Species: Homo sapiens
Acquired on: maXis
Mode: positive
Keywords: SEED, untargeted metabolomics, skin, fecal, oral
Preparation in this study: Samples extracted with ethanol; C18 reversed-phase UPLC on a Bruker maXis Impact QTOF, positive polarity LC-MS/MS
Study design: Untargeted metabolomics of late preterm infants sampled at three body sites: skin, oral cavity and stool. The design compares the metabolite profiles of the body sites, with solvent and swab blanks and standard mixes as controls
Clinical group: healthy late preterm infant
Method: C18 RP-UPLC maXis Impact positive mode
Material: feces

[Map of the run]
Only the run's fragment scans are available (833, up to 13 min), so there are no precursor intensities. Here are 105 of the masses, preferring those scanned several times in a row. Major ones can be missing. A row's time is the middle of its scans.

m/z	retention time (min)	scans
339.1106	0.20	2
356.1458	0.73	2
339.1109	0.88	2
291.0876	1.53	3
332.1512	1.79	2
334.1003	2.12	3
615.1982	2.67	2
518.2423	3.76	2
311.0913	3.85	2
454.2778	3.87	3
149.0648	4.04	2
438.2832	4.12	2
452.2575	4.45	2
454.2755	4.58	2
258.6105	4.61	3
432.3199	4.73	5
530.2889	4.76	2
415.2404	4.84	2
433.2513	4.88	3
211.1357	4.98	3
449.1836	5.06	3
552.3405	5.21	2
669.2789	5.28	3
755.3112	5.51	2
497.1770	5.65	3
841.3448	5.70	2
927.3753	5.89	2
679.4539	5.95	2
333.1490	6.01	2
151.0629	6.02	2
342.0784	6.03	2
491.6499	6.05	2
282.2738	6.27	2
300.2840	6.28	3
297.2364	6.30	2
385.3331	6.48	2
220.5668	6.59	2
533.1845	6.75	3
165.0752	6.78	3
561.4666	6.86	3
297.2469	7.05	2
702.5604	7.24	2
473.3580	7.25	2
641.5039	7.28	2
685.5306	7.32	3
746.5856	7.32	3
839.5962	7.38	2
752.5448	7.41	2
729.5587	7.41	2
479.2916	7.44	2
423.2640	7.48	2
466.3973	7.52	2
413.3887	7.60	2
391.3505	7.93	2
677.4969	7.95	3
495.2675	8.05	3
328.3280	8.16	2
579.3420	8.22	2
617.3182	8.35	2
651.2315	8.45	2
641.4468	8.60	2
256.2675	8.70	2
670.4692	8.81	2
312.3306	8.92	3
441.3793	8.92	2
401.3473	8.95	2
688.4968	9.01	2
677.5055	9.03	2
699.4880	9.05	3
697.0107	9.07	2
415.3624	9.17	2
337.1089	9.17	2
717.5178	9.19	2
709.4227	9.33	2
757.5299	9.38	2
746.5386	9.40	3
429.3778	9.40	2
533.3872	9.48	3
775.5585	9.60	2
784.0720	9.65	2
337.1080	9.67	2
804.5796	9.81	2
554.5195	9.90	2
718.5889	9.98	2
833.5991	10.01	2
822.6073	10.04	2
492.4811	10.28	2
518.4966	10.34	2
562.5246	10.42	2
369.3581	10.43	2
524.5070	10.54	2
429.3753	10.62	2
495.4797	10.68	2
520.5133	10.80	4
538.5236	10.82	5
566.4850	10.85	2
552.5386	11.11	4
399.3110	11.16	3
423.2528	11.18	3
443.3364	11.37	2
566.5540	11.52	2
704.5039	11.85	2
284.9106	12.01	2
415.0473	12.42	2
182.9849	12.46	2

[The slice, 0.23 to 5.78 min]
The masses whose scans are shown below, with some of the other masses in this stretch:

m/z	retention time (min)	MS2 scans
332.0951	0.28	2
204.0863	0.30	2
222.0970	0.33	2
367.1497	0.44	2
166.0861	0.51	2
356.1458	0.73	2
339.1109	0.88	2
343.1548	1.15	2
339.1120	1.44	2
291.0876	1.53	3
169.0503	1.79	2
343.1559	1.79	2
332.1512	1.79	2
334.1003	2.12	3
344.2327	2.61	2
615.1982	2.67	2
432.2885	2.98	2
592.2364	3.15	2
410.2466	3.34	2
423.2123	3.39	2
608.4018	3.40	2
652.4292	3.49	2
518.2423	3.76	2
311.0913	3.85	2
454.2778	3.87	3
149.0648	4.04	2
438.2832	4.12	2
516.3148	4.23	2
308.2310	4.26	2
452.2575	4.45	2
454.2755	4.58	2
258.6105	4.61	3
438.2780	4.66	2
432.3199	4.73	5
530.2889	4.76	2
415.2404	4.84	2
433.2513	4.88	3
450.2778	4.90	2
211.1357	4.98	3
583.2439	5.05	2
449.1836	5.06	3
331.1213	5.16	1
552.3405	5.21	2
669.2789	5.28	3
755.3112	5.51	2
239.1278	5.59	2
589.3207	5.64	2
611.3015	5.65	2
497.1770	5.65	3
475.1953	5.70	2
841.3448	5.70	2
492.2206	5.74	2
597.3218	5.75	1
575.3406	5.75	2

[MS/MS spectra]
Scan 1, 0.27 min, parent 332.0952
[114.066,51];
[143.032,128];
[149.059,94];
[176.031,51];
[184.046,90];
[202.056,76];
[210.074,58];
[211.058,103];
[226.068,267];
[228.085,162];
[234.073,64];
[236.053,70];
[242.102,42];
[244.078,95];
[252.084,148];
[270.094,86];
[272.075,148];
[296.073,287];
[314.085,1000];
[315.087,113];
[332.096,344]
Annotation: Tentatively N-acetylneuraminate, CC(=O)NC1C(O)CC(O)(C(=O)O)OC1C(O)C(O)CO (C11H19NO9, [M+Na]+). Confidence 0.64. Likely class: Organooxygen compounds.
Structure candidates for C11H19NO9 [M+Na]+, most likely first: N-acetylneuraminate, CC(=O)NC1C(O)CC(O)(C(=O)O)OC1C(O)C(O)CO, p=64% | CC(=O)NC1CC(O)(C(=O)O)OC(C(O)C(O)CO)C1O, p=3% | something else, p=33%
Annotated peaks: 143.032: C4H8NaO4+ | 184.046: C4H10NO7+ | 202.056: C4H12NO8+ | 210.074: C8H13NNaO4+ | 226.068: C8H13NNaO5+ | 228.085: C8H15NNaO5+ | 244.078: C8H15NNaO6+ loss of C3H4O3 | 252.084: C10H15NNaO5+ loss of CH4O4 | 270.094: C10H17NNaO6+ loss of CH2O3 | 272.075: C9H15NNaO7+ loss of C2H4O2 | 314.085: C11H17NNaO8+ loss of H2O | 332.096: C11H19NNaO9+ (precursor)

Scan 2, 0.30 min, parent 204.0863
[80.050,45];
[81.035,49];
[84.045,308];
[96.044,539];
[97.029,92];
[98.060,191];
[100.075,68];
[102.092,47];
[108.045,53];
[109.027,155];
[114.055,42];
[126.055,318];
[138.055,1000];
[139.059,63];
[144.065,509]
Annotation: Tentative composition C8H14NO5+. A better scan would help confirm this. Confidence 0.62.
Annotated peaks: 80.050: C5H6N+ | 81.035: C5H5O+ | 84.045: C4H6NO+ | 96.044: C5H6NO+ | 97.029: C5H5O2+ | 98.060: C5H8NO+ | 100.075: C5H10NO+ | 102.092: C5H12NO+ | 108.045: C6H6NO+ | 109.027: C6H5O2+ | 114.055: C5H8NO2+ loss of C3H6O3 | 126.055: C6H8NO2+ loss of C2H6O3 | 138.055: C7H8NO2+ | 144.065: C6H10NO3+ loss of C2H4O2

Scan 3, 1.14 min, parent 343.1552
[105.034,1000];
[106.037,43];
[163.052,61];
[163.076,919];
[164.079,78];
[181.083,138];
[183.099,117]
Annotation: Tentatively Di(propylene glycol) dibenzoate, CC(COCC(C)OC(=O)c1ccccc1)OC(=O)c1ccccc1 (C20H22O5, [M+H]+). Confidence 0.60. Likely class: Benzene and substituted derivatives.
Structure candidates for C20H22O5 [M+H]+, most likely first: Di(propylene glycol) dibenzoate, CC(COCC(C)OC(=O)c1ccccc1)OC(=O)c1ccccc1, p=60% | 2-(2-benzoyloxypropoxy)propyl benzoate, CC(COC(=O)c1ccccc1)OCC(C)OC(=O)c1ccccc1, p=11% | 3-(3-benzoyloxypropoxy)propyl benzoate, O=C(OCCCOCCCOC(=O)c1ccccc1)c1ccccc1, p=10% | 2-(1-benzoyloxypropan-2-yloxy)propyl benzoate, CC(COC(=O)c1ccccc1)OC(C)COC(=O)c1ccccc1, p=9% | something else, p=10%
Annotated peaks: 105.034: C7H5O+ | 163.076: C10H11O2+

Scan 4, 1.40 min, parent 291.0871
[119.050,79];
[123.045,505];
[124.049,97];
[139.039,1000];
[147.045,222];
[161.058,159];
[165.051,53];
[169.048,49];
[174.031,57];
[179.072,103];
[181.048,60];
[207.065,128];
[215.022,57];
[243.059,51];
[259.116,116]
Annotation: Likely epicatechin, Oc1cc(O)c2c(c1)OC(c1ccc(O)c(O)c1)C(O)C2 (C15H14O6, [M+H]+). Confidence 0.82. Likely class: Flavonoids.
Structure candidates for C15H14O6 [M+H]+, most likely first: epicatechin, Oc1cc(O)c2c(c1)OC(c1ccc(O)c(O)c1)C(O)C2, p=82% | something else, p=18%
Annotated peaks: 119.050: C8H7O+ | 123.045: C7H7O2+ | 139.039: C7H7O3+ | 147.045: C9H7O2+ | 161.058: C10H9O2+ | 179.072: C10H11O3+ | 207.065: C11H11O4+ loss of C4H4O2

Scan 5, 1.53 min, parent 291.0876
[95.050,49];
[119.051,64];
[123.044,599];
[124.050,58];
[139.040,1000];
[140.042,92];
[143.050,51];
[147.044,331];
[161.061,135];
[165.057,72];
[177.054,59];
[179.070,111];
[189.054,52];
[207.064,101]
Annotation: Likely epicatechin, Oc1cc(O)c2c(c1)OC(c1ccc(O)c(O)c1)C(O)C2 (C15H14O6, [M+H]+). Confidence 0.83. Likely class: Flavonoids.
Structure candidates for C15H14O6 [M+H]+, most likely first: epicatechin, Oc1cc(O)c2c(c1)OC(c1ccc(O)c(O)c1)C(O)C2, p=83% | something else, p=17%
Annotated peaks: 95.050: C6H7O+ | 119.051: C8H7O+ | 123.044: C7H7O2+ | 139.040: C7H7O3+ | 143.050: C10H7O+ | 147.044: C9H7O2+ | 161.061: C10H9O2+ | 177.054: C10H9O3+ | 179.070: C10H11O3+ | 189.054: C11H9O3+ | 207.064: C11H11O4+ loss of C4H4O2

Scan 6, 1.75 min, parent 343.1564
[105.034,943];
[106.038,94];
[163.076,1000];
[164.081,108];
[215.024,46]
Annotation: Tentatively Di(propylene glycol) dibenzoate, CC(COCC(C)OC(=O)c1ccccc1)OC(=O)c1ccccc1 (C20H22O5, [M+H]+). Confidence 0.61. Likely class: Benzene and substituted derivatives.
Structure candidates for C20H22O5 [M+H]+, most likely first: Di(propylene glycol) dibenzoate, CC(COCC(C)OC(=O)c1ccccc1)OC(=O)c1ccccc1, p=61% | 2-(2-benzoyloxypropoxy)propyl benzoate, CC(COC(=O)c1ccccc1)OCC(C)OC(=O)c1ccccc1, p=11% | 3-(3-benzoyloxypropoxy)propyl benzoate, O=C(OCCCOCCCOC(=O)c1ccccc1)c1ccccc1, p=10% | 2-(1-benzoyloxypropan-2-yloxy)propyl benzoate, CC(COC(=O)c1ccccc1)OC(C)COC(=O)c1ccccc1, p=9% | something else, p=9%
Annotated peaks: 105.034: C7H5O+ | 163.076: C10H11O2+

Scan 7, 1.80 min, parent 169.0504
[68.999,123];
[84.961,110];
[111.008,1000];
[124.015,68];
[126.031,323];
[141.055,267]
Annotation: Tentatively 2,6-Dimethoxyquinone, COC1=CC(=O)C=C(OC)C1=O (C8H8O4, [M+H]+). Confidence 0.60. Likely class: Organooxygen compounds.
Structure candidates for C8H8O4 [M+H]+, most likely first: 2,6-Dimethoxyquinone, COC1=CC(=O)C=C(OC)C1=O, p=60% | 2,5-Dimethoxy-1,4-benzoquinone, COC1=CC(=O)C(OC)=CC1=O, p=14% | 4,5-dimethoxycyclohexa-3,5-diene-1,2-dione, COC1=CC(=O)C(=O)C=C1OC, p=5% | 3,5-dimethoxycyclohexa-3,5-diene-1,2-dione, COC1=CC(=O)C(=O)C(OC)=C1, p=4% | something else, p=17%
Annotated peaks: 68.999: C3HO2+ | 111.008: C5H3O3+ loss of C3H6O | 141.055: C7H9O3+ loss of CO

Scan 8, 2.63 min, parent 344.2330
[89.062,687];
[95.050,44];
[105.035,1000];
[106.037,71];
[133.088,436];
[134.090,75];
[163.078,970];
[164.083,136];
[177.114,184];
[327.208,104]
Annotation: Likely heptaethylene glycol, OCCOCCOCCOCCOCCOCCOCCO (C14H30O8, [M+NH4]+). Confidence 0.89. Likely class: Organooxygen compounds.
Structure candidates for C14H30O8 [M+NH4]+, most likely first: heptaethylene glycol, OCCOCCOCCOCCOCCOCCOCCO, p=89% | something else, p=11%
Annotated peaks: 89.062: C4H9O2+ | 95.050: C6H7O+ | 105.035: C7H5O+ | 133.088: C6H13O3+ | 177.114: C8H17O4+

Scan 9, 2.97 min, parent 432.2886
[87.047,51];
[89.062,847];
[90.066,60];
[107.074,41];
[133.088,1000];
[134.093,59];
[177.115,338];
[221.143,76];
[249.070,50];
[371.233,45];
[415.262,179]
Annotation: Tentative composition C24H38N3O4+. A better scan would help confirm this. Confidence 0.74.
Annotated peaks: 371.233: C22H31N2O3+ loss of C2H7NO | 415.262: C24H35N2O4+ loss of NH3

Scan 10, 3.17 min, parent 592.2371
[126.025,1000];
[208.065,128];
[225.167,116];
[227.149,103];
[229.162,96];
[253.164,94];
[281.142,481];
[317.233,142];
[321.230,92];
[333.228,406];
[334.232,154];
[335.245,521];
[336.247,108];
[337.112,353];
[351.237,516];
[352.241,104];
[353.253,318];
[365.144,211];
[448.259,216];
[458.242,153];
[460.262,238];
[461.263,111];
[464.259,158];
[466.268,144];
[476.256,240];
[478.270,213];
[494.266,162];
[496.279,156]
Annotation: Tentative composition C27H39NNaO12+. This ion alone may not settle the call.

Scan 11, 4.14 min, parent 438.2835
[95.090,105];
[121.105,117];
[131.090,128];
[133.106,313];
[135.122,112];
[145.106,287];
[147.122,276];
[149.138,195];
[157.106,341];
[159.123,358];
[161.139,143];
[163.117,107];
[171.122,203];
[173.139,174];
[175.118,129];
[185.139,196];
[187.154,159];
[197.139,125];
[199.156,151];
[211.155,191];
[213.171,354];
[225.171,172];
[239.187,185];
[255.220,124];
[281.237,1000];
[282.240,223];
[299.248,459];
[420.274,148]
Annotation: Tentative composition C22H41NNaO6+. This ion alone may not settle the call.

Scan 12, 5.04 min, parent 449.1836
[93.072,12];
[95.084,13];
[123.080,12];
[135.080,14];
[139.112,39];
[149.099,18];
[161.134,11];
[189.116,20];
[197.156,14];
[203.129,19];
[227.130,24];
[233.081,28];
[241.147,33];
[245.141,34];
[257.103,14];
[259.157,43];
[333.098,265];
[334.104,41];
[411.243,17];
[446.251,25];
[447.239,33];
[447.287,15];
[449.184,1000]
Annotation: Tentative composition C21H30NaO9+. A better scan would help confirm this. Confidence 0.78.
Annotated peaks: 93.072: C7H9+ | 139.112: C9H15O+ | 161.134: C12H17+ | 197.156: C12H21O2+ | 203.129: C10H19O4+ | 227.130: C12H19O4+ | 241.147: C13H21O4+ | 245.141: C12H21O5+ | 259.157: C13H23O5+ | 333.098: C15H18NaO7+ | 449.184: C21H30NaO9+ (precursor)

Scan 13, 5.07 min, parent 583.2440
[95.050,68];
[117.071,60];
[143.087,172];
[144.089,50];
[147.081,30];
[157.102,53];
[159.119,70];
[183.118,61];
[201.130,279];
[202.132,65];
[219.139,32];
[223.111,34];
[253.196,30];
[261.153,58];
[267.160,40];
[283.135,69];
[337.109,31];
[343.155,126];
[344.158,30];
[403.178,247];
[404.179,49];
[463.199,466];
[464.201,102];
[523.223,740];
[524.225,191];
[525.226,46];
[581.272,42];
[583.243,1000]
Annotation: Tentative composition C26H40NaO13+. A better scan would help confirm this. Confidence 0.67.
Annotated peaks: 95.050: C6H7O+ | 117.071: C9H9+ | 143.087: C11H11+ | 147.081: C10H11O+ | 157.102: C12H13+ | 159.119: C12H15+ | 183.118: C14H15+ | 201.130: C14H17O+ | 283.135: C18H19O3+ | 337.109: C11H22NaO10+ | 343.155: C18H24NaO5+ | 403.178: C20H28NaO7+ | 583.243: C26H40NaO13+ (precursor)

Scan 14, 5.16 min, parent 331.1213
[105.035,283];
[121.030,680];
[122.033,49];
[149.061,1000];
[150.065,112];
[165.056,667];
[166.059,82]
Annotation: C18H19O6+; most likely C18H18O6 as [M+H]+. No structure assigned. Confidence 0.84. Likely class: Benzene and substituted derivatives. A better scan would help confirm this.
Structure candidates for C18H18O6 [M+H]+, most likely first: O=C(OCCOCCOC(=O)c1ccc(O)cc1)c1ccccc1 (in silico), p=14% | O=C(OCCOCCOC(=O)c1ccccc1O)c1ccccc1 (in silico), p=5% | something else, p=81%
Annotated peaks: 105.035: C7H5O+ | 121.030: C7H5O2+ | 149.061: C9H9O2+ | 165.056: C9H9O3+

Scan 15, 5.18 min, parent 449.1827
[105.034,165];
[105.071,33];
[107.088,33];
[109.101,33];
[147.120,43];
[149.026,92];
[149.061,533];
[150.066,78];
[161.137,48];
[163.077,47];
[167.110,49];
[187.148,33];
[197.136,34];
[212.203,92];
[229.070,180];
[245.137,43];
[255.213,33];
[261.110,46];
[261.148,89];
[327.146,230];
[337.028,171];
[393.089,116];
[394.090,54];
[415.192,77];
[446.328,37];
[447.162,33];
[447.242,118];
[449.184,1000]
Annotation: Tentative composition C21H30NaO9+. A better scan would help confirm this. Confidence 0.79.
Annotated peaks: 105.034: C7H5O+ | 105.071: C8H9+ | 107.088: C8H11+ | 109.101: C8H13+ | 149.061: C9H9O2+ | 163.077: C10H11O2+ | 261.110: C13H18NaO4+ | 449.184: C21H30NaO9+ (precursor)

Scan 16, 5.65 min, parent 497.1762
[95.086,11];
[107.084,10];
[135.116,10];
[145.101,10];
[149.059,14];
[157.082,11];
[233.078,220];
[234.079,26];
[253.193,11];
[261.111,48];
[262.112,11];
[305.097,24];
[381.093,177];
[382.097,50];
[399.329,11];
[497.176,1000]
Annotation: C25H30NaO9+; most likely C25H30O9 as [M+Na]+. No structure assigned. Confidence 0.89. Likely class: Benzene and substituted derivatives.
Annotated peaks: 95.086: C7H11+ | 145.101: C11H13+ | 157.082: C6H14NaO3+ | 233.078: C11H14NaO4+ | 305.097: C14H18NaO6+ | 381.093: C19H18NaO7+ | 497.176: C25H30NaO9+ (precursor)

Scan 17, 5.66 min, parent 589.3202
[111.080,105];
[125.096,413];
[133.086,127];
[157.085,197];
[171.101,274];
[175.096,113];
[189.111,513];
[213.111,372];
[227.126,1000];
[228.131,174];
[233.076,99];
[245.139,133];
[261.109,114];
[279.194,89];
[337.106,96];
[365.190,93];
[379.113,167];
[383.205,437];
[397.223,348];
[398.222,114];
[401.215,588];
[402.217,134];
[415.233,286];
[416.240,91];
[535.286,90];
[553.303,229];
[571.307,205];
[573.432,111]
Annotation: Tentative composition C29H49O12+.
Annotated peaks: 111.080: C7H11O+ | 125.096: C8H13O+ | 133.086: C6H13O3+ | 157.085: C8H13O3+ | 171.101: C9H15O3+ | 175.096: C8H15O4+ | 189.111: C9H17O4+ | 213.111: C11H17O4+ | 227.126: C12H19O4+ | 245.139: C12H21O5+ | 279.194: C17H27O3+ | 383.205: C20H31O7+ | 397.223: C21H33O7+ | 401.215: C20H33O8+ | 415.233: C21H35O8+ | 535.286: C29H43O9+ loss of 3 H2O | 553.303: C29H45O10+ loss of 2 H2O | 571.307: C29H47O11+ loss of H2O

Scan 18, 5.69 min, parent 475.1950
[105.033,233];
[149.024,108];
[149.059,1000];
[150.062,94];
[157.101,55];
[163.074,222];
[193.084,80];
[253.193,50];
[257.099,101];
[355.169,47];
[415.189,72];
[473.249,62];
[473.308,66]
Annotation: Comes out with scan 16, and the two masses fit one molecule, C25H30O9, as [M+Na]+ there and [M+H]+ here. The ion is then C25H31O9+.
Annotated peaks: 105.033: C7H5O+ | 149.024: C8H5O3+ | 149.059: C9H9O2+ | 157.101: C12H13+ | 193.084: C11H13O3+ | 257.099: C19H13O+

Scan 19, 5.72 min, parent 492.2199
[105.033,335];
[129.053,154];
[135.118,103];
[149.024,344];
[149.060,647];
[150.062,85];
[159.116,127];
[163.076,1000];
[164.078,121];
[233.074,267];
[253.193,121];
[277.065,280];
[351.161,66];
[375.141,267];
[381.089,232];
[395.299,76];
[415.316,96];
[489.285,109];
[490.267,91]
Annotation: Tentative composition C25H34NO9+. This ion alone may not settle the call. Confidence 0.58.
Annotated peaks: 105.033: C7H5O+ | 129.053: C6H9O3+ | 135.118: C10H15+ | 149.024: C8H5O3+ | 149.060: C9H9O2+ | 159.116: C12H15+ | 163.076: C10H11O2+ | 253.193: C19H25+ | 351.161: C22H23O4+ | 375.141: C20H23O7+

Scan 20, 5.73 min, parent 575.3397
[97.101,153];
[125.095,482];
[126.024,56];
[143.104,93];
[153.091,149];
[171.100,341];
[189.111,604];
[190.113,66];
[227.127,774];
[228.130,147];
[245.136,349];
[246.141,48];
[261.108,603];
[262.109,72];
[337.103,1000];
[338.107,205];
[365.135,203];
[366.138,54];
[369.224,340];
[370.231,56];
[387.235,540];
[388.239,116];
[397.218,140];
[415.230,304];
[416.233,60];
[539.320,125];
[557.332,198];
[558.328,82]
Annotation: Tentative composition C29H51O11+. Confidence 0.72.
Annotated peaks: 97.101: C7H13+ | 125.095: C8H13O+ | 153.091: C9H13O2+ | 171.100: C9H15O3+ | 189.111: C9H17O4+ | 227.127: C12H19O4+ | 245.136: C12H21O5+ | 369.224: C20H33O6+ | 387.235: C20H35O7+ | 415.230: C21H35O8+ | 539.320: C29H47O9+ loss of 2 H2O | 557.332: C29H49O10+ loss of H2O

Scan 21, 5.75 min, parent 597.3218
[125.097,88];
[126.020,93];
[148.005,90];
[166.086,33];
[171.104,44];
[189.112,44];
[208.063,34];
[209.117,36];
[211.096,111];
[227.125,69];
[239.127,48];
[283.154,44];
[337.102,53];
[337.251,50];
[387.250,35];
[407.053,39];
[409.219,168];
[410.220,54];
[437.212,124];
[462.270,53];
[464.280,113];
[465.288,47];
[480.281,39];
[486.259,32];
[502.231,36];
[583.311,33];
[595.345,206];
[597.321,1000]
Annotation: Tentative composition C29H50NaO11+. A better scan would help confirm this. Confidence 0.89.
Annotated peaks: 125.097: C8H13O+ | 171.104: C9H15O3+ | 189.112: C9H17O4+ | 227.125: C10H20NaO4+ | 337.251: C22H34NaO+ | 387.250: C22H36NaO4+ | 437.212: C21H34NaO8+ | 583.311: C28H48NaO11+ loss of CH2 | 597.321: C29H50NaO11+ (precursor)

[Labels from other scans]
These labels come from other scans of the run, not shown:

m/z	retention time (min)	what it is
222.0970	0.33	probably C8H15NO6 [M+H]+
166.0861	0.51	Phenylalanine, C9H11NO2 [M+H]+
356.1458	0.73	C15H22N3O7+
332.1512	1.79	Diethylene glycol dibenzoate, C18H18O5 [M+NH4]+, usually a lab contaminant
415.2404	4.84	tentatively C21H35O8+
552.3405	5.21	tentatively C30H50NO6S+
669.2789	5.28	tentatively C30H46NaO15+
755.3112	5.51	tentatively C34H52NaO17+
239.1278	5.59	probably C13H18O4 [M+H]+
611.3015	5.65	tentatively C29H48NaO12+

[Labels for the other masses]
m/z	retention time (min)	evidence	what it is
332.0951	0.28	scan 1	tentatively N-acetylneuraminate, C11H19NO9 [M+Na]+
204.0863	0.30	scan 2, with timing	probably [M+H-H2O]+ of the molecule that gives 222.0970 (C8H15NO6)
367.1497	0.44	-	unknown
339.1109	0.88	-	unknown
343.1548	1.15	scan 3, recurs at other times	tentatively Di(propylene glycol) dibenzoate, C20H22O5 [M+H]+, usually a lab contaminant (perhaps background, or a peak's tail)
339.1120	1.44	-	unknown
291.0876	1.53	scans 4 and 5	likely epicatechin, C15H14O6 [M+H]+
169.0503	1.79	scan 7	tentatively 2,6-Dimethoxyquinone, C8H8O4 [M+H]+
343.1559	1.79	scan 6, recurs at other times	tentatively Di(propylene glycol) dibenzoate, C20H22O5 [M+H]+, usually a lab contaminant (perhaps background, or a peak's tail)
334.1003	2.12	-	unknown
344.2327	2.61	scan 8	likely heptaethylene glycol, C14H30O8 [M+NH4]+, usually a lab contaminant
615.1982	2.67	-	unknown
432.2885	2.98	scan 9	tentatively C24H38N3O4+
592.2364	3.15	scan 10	tentatively C27H39NNaO12+
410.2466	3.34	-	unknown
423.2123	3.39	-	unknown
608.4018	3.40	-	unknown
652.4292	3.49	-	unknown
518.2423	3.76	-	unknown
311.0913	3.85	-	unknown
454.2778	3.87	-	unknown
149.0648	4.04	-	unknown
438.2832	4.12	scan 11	tentatively C22H41NNaO6+
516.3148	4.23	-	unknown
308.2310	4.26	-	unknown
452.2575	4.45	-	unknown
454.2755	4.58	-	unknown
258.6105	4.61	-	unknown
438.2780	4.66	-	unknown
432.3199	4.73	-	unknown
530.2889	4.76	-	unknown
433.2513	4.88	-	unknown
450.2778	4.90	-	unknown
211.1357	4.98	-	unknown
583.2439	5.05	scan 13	tentatively C26H40NaO13+
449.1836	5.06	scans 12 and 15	tentatively C21H30NaO9+
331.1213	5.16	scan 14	probably C18H18O6 [M+H]+
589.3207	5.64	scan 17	tentatively C29H49O12+
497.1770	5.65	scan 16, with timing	probably [M+Na]+ of the molecule that gives 475.1953 (C25H30O9)
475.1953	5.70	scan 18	probably C25H30O9 [M+H]+
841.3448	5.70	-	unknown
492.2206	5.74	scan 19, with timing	probably [M+NH4]+ of the molecule that gives 475.1953 (C25H30O9)
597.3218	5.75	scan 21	tentatively C29H50NaO11+
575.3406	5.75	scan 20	tentatively C29H51O11+

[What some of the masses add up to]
- At 0.33 min, 2 masses probably come from one molecule, C8H15NO6: 222.0970 [M+H]+ and 204.0863 [M+H-H2O]+.
- At 5.70 min, 3 masses probably come from one molecule, C25H30O9: 475.1953 [M+H]+, 497.1770 [M+Na]+ and 492.2206 [M+NH4]+.